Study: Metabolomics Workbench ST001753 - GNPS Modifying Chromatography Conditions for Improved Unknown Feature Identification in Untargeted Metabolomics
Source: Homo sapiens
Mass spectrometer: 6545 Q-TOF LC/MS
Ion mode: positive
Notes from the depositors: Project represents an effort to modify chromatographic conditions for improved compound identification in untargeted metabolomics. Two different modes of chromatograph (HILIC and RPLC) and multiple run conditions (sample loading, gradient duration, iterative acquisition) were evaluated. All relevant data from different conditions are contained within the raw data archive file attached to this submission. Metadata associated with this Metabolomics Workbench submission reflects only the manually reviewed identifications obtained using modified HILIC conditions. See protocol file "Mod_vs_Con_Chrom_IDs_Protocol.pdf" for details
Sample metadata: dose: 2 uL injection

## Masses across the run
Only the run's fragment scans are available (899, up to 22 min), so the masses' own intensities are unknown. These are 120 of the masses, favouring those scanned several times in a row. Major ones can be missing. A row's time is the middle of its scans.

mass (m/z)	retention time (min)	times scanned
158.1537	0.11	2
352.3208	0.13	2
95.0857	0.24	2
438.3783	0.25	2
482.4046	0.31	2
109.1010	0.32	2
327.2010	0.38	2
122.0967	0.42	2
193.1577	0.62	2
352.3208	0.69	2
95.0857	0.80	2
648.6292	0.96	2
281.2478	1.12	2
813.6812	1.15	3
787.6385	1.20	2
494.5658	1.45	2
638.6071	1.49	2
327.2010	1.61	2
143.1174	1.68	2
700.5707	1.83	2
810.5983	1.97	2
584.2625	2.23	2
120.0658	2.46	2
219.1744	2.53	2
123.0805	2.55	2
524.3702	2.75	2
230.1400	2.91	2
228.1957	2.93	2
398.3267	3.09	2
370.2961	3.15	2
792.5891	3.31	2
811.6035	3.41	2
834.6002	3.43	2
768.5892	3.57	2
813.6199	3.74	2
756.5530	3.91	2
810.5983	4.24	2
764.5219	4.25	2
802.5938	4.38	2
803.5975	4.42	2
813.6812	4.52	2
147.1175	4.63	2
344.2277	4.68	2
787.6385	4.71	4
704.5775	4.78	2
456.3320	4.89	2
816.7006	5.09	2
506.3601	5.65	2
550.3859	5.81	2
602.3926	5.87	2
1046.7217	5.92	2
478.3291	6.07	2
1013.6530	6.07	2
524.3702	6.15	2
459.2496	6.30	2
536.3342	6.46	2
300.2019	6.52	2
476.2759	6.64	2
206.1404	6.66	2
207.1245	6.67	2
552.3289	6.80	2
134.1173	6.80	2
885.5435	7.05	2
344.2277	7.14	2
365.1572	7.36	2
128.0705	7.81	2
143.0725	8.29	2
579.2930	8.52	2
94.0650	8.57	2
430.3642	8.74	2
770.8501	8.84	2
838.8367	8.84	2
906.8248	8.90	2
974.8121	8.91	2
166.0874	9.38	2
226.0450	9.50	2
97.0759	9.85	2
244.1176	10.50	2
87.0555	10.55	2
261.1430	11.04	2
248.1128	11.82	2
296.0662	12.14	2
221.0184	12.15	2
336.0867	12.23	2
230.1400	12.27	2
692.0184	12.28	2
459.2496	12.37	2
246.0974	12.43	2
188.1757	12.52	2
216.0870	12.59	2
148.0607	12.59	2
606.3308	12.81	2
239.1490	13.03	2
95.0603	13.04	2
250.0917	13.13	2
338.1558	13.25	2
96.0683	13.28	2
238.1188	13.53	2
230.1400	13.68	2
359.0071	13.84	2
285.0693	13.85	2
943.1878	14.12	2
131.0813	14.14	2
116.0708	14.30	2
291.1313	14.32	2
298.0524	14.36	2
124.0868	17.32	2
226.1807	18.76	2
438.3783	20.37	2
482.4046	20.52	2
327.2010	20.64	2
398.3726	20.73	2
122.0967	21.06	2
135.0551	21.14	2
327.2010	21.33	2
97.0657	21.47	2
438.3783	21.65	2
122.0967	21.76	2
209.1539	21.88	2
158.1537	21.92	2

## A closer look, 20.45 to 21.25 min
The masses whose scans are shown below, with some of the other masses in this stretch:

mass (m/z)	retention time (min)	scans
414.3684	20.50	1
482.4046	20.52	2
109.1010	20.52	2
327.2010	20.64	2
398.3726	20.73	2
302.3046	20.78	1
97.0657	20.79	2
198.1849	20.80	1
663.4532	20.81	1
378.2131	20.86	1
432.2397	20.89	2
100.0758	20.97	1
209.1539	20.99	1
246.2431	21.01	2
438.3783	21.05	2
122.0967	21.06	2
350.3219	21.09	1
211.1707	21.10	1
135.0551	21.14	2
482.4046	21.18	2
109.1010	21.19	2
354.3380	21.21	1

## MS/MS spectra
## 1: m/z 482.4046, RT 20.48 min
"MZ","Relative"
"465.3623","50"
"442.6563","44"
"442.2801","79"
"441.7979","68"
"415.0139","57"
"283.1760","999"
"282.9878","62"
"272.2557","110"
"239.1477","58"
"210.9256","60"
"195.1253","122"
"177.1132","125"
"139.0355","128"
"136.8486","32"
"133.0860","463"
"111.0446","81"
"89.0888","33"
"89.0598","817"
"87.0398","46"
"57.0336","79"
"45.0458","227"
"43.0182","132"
C25H56NO7+; most likely C25H52O7 as [M+NH4]+. No structure assigned. Class: Organooxygen compounds.
Chance of each structure for C25H52O7 [M+NH4]+:
- 0.50 CCCCCCCCCCCCCOCCOCCOCCOCCOCCOCCO
- 0.50 something else
Annotated peaks:
- 283.1760 = C12H27O7+
- 195.1253 = C11H17NO2+•
- 111.0446 = C6H7O2+
- 57.0336 = C3H5O+
- 43.0182 = C2H3O+

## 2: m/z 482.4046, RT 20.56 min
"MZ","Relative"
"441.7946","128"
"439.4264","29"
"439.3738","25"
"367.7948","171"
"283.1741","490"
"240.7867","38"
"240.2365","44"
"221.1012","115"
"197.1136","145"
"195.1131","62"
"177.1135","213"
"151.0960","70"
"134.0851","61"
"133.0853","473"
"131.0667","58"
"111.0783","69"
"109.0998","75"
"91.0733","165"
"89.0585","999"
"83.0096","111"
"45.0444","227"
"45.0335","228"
The ion is C25H56NO7+. A better scan would help confirm this.

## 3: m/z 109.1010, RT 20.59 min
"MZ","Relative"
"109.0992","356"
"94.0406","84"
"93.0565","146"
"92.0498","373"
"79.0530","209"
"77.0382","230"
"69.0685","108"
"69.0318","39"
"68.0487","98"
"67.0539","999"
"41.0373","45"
Neutral losses: C3H6 to 67.0539. Fragments with one fitting formula: 67.0539 C5H7+.

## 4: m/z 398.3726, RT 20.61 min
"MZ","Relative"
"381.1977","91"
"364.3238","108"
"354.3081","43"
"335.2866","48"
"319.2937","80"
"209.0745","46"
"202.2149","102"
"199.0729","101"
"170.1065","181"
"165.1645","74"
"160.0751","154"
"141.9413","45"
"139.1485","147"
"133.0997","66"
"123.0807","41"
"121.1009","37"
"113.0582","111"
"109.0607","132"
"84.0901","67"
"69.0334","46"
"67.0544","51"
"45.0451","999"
Fragments with one fitting formula: 139.1485 C10H19+, 67.0544 C5H7+.

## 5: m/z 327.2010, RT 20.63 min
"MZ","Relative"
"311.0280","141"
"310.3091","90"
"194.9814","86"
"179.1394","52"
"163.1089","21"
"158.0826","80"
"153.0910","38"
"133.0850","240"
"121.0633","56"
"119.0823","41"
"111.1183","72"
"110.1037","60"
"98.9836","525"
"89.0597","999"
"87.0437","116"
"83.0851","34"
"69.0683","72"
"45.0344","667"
Ion formula probably C14H31O8+. This ion alone may not settle the call.
Annotated peaks:
- 133.0850 = C6H13O3+
- 89.0597 = C4H9O2+
- 87.0437 = C4H7O2+
- 45.0344 = C2H5O+

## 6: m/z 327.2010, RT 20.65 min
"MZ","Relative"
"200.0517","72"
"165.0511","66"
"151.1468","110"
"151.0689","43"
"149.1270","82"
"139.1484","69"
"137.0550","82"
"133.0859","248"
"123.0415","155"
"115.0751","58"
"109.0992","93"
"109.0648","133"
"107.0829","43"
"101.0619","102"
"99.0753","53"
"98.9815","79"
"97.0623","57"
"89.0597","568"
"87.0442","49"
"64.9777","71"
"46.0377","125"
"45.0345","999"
Ion formula probably C14H31O8+. This ion alone may not settle the call.

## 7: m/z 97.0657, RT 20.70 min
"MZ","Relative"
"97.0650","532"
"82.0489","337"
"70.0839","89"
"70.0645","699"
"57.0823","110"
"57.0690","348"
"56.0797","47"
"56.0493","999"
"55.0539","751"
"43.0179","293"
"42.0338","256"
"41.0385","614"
Fragments with one fitting formula: 55.0539 C4H7+, 43.0179 C2H3O+, 41.0385 C3H5+.

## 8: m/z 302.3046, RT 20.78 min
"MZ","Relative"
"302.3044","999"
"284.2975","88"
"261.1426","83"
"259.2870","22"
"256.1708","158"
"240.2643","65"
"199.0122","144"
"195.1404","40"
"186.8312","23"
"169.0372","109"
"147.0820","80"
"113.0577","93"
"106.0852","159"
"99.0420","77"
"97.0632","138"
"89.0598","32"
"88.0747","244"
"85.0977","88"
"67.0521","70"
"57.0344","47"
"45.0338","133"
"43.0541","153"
Fragments with one fitting formula: 89.0598 C4H9O2+, 45.0338 C2H5O+, 43.0541 C3H7+.

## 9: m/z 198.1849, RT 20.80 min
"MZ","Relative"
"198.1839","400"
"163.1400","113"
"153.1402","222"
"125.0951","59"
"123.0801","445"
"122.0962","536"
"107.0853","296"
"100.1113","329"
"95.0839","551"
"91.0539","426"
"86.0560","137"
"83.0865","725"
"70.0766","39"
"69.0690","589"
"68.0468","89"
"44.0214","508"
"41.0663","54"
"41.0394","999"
C12H24NO+; most likely C12H23NO as [M+H]+. No structure assigned.
Chance of each structure for C12H23NO [M+H]+:
- 0.29 Azacyclotridecan-2-one, O=C1CCCCCCCCCCCN1
- 0.05 4-(2,2,3-trimethylcyclopentyl)butanamide, CC1CCC(CCCC(N)=O)C1(C)C
- 0.66 something else
Annotated peaks:
- 198.1839 = precursor
- 125.0951 = C8H13O+ loss of C4H11N
- 107.0853 = C8H11+
- 100.1113 = C6H14N+ loss of C6H10O
- 91.0539 = C7H7+
- 83.0865 = C6H11+
- 69.0690 = C5H9+
- 41.0394 = C3H5+

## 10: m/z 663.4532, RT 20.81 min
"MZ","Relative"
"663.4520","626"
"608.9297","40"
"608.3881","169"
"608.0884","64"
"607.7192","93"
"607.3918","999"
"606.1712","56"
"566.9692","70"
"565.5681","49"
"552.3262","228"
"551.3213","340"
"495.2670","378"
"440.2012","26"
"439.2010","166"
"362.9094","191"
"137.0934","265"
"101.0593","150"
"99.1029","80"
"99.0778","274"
C42H64O4P+; most likely C42H63O4P as [M+H]+. No structure assigned.

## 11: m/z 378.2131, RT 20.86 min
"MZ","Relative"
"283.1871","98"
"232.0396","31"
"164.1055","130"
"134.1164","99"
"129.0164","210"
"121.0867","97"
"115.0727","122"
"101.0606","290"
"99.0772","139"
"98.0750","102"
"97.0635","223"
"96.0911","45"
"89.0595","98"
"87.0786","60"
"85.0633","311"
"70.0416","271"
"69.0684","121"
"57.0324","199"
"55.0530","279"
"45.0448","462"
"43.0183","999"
Fragments with one fitting formula: 89.0595 C4H9O2+, 43.0183 C2H3O+.

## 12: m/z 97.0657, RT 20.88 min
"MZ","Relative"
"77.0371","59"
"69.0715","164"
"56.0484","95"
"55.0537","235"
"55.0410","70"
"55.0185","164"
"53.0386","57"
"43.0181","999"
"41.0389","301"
Ion formula probably C6H9O+.
Chance of each structure for C6H8O [M+H]+:
- 0.14 2,5-Dimethylfuran, Cc1ccc(C)o1
- 0.86 something else
Annotated peaks:
- 55.0537 = C4H7+ loss of C2H2O
- 55.0185 = C3H3O+ loss of C3H6
- 53.0386 = C4H5+ loss of C2H4O
- 43.0181 = C2H3O+ loss of C4H6
- 41.0389 = C3H5+ loss of C3H4O

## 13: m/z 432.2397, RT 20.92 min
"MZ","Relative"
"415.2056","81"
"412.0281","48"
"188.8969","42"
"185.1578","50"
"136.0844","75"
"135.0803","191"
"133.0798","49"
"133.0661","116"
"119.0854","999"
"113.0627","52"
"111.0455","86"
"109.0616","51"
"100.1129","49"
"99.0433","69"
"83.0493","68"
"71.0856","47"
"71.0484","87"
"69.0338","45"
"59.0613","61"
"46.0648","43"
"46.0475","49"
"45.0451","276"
Ion formula probably C25H30N5O2+.
Annotated peaks:
- 135.0803 = C9H11O+
- 119.0854 = C9H11+
- 100.1129 = C6H14N+
- 99.0433 = C5H7O2+
- 83.0493 = C5H7O+
- 71.0856 = C5H11+
- 71.0484 = C4H7O+
- 69.0338 = C4H5O+
- 59.0613 = C2H7N2+
- 46.0648 = C2H8N+

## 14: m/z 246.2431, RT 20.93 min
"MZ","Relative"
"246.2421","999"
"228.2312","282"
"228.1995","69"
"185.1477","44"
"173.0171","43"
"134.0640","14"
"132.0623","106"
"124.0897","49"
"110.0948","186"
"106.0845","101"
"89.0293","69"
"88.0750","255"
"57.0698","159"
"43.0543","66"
C14H32NO2+; most likely C14H31NO2 as [M+H]+. No structure assigned.
Chance of each structure:
- 0.16 2-[decyl(2-hydroxyethyl)amino]ethanol, CCCCCCCCCCN(CCO)CCO as [M+H]+
- 0.14 Myristic acid, CCCCCCCCCCCCCC(=O)O as [M+NH4]+
- 0.70 something else
Annotated peaks:
- 246.2421 = precursor
- 228.2312 = C14H30NO+ loss of H2O
- 88.0750 = C4H10NO+
- 57.0698 = C4H9+
- 43.0543 = C3H7+

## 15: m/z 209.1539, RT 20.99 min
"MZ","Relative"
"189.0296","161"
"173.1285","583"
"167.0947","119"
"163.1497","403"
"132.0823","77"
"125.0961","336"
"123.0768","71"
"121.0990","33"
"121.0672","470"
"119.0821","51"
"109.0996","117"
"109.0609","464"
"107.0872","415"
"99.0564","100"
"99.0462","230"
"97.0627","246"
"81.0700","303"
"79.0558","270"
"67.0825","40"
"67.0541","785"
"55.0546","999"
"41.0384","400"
The ion is C13H21O2+.

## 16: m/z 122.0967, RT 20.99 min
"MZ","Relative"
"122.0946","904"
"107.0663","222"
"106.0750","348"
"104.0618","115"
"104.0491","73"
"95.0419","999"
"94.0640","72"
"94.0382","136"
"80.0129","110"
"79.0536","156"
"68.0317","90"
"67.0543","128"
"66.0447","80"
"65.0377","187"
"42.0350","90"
The ion is C8H12N+. A better scan would help confirm this.

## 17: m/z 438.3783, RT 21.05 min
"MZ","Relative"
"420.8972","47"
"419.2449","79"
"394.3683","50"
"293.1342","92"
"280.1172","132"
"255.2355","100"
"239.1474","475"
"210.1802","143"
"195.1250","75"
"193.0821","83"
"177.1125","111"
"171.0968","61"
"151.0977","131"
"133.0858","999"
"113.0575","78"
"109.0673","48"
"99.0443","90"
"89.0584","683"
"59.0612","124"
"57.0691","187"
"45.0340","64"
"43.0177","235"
C23H52NO6+; most likely C23H48O6 as [M+NH4]+. No structure assigned.

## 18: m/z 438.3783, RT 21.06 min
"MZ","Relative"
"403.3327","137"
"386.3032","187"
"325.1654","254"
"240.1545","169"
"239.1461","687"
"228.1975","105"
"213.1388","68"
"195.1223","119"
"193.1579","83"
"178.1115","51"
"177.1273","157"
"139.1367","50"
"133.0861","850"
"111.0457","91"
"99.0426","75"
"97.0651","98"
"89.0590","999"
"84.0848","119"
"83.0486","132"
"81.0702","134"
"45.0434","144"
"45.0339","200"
Ion formula probably C23H52NO6+. A better scan would help confirm this.
Chance of each structure for C23H48O6 [M+NH4]+:
- 0.24 2-[2-[2-[2-(2-tridecoxyethoxy)ethoxy]ethoxy]ethoxy]ethanol, CCCCCCCCCCCCCOCCOCCOCCOCCOCCO
- 0.76 something else
Annotated peaks:
- 195.1223 = C8H19O5+
- 193.1579 = C13H21O+
- 177.1273 = C12H17O+
- 97.0651 = C6H9O+
- 83.0486 = C5H7O+
- 81.0702 = C6H9+
- 45.0339 = C2H5O+

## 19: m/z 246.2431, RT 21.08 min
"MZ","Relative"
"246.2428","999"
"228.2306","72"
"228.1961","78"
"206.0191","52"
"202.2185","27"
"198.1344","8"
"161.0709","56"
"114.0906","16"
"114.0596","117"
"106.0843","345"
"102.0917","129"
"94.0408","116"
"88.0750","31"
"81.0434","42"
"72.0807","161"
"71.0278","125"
Ion formula probably C14H32NO2+.

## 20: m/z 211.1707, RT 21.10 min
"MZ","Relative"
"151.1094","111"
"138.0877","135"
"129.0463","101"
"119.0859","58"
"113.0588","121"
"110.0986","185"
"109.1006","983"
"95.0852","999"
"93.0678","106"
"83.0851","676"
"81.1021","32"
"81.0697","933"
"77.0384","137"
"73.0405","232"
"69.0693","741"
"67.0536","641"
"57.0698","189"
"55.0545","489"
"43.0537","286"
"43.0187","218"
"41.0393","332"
Fragments with one fitting formula: 95.0852 C7H11+, 83.0851 C6H11+, 81.0697 C6H9+, 57.0698 C4H9+, 55.0545 C4H7+, 43.0537 C3H7+.

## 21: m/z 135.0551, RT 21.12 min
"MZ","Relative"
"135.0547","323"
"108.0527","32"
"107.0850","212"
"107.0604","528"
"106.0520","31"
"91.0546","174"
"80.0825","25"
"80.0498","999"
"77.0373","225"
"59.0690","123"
C7H7N2O+; most likely C7H6N2O as [M+H]+. No structure assigned.
Annotated peaks:
- 135.0547 = precursor
- 107.0604 = C6H7N2+ loss of CO
- 80.0498 = C5H6N+ loss of C2HNO

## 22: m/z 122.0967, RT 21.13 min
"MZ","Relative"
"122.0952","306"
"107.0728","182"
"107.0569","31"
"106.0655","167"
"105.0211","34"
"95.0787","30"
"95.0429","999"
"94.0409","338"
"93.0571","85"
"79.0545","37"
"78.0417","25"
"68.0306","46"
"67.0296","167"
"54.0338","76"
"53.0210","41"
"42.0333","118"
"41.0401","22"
C8H12N+; most likely C8H11N as [M+H]+. No structure assigned.

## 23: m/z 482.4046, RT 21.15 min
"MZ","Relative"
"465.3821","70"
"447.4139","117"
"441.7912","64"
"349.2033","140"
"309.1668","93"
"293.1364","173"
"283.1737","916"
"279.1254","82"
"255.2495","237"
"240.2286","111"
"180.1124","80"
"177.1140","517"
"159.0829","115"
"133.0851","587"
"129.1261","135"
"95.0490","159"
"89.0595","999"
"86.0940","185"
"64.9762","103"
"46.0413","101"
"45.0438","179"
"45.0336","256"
Ion formula probably C25H56NO7+. The call may need more than this one scan.
Annotated peaks:
- 95.0490 = C6H7O+
- 45.0336 = C2H5O+

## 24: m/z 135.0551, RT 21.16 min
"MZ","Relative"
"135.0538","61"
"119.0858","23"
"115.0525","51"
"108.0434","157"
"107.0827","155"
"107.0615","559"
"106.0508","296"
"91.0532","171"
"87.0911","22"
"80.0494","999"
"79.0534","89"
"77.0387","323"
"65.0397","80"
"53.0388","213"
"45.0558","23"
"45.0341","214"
Ion formula probably C7H7N2O+. The call may need more than this one scan.
Annotated peaks:
- 135.0538 = precursor
- 108.0434 = C6H6NO+ loss of HCN
- 80.0494 = C5H6N+ loss of C2HNO
- 79.0534 = C6H7+ loss of CN2O
- 77.0387 = C6H5+ loss of CH2N2O
- 53.0388 = C4H5+ loss of C3H2N2O

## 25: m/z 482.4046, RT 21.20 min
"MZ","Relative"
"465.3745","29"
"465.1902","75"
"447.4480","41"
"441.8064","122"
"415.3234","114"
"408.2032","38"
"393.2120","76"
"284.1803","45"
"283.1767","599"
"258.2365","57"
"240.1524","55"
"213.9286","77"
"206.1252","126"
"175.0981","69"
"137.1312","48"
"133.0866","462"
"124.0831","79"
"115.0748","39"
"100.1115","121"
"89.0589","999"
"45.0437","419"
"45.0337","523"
Ion formula probably C25H56NO7+. The call may need more than this one scan.
Chance of each structure for C25H52O7 [M+NH4]+:
- 0.18 CCCCCCCCCCCCCOCCOCCOCCOCCOCCOCCO
- 0.07 CCCCCCCCCCCC(C)OCCOCCOCCOCCOCCOCCO (in silico)
- 0.75 something else
Annotated peaks:
- 45.0337 = C2H5O+

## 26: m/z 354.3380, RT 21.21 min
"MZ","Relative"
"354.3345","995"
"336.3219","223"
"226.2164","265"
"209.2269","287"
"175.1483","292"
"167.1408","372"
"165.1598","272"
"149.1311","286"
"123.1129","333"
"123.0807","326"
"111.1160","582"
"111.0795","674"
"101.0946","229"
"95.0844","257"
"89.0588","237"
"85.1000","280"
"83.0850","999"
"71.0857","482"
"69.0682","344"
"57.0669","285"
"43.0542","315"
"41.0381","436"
Fragments with one fitting formula: 123.0807 C8H11O+, 83.0850 C6H11+, 71.0857 C5H11+, 43.0542 C3H7+, 41.0381 C3H5+.

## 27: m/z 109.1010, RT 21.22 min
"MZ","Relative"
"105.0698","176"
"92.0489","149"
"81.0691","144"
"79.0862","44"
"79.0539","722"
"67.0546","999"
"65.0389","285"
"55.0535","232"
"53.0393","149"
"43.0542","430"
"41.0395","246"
The ion is C8H13+.
Annotated peaks:
- 81.0691 = C6H9+ loss of C2H4
- 79.0539 = C6H7+ loss of C2H6
- 67.0546 = C5H7+ loss of C3H6
- 65.0389 = C5H5+ loss of C3H8
- 55.0535 = C4H7+ loss of C4H6
- 53.0393 = C4H5+ loss of C4H8
- 43.0542 = C3H7+ loss of C5H6
- 41.0395 = C3H5+ loss of C5H8

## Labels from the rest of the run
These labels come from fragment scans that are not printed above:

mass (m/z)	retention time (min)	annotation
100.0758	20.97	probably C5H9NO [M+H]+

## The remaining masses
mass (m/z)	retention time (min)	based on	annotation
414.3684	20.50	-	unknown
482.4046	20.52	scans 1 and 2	probably C25H52O7 [M+NH4]+
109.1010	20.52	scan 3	unknown
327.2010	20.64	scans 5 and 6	tentatively C14H31O8+
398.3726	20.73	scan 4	unknown
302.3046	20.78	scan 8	unknown
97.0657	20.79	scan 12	tentatively C6H9O+
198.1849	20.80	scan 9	probably C12H23NO [M+H]+
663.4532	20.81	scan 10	probably C42H63O4P [M+H]+
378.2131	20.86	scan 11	unknown
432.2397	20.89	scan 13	tentatively C25H30N5O2+
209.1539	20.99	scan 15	probably C13H21O2+
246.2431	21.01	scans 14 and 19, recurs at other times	probably C14H31NO2 [M+H]+ (perhaps background, or a peak's tail)
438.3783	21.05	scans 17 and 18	probably C23H48O6 [M+NH4]+
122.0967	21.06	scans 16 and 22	probably C8H11N [M+H]+
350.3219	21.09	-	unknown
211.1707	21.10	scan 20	unknown
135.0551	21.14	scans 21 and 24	probably C7H6N2O [M+H]+
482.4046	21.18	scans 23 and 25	tentatively C25H56NO7+
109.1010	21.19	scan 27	C8H13+
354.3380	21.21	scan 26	unknown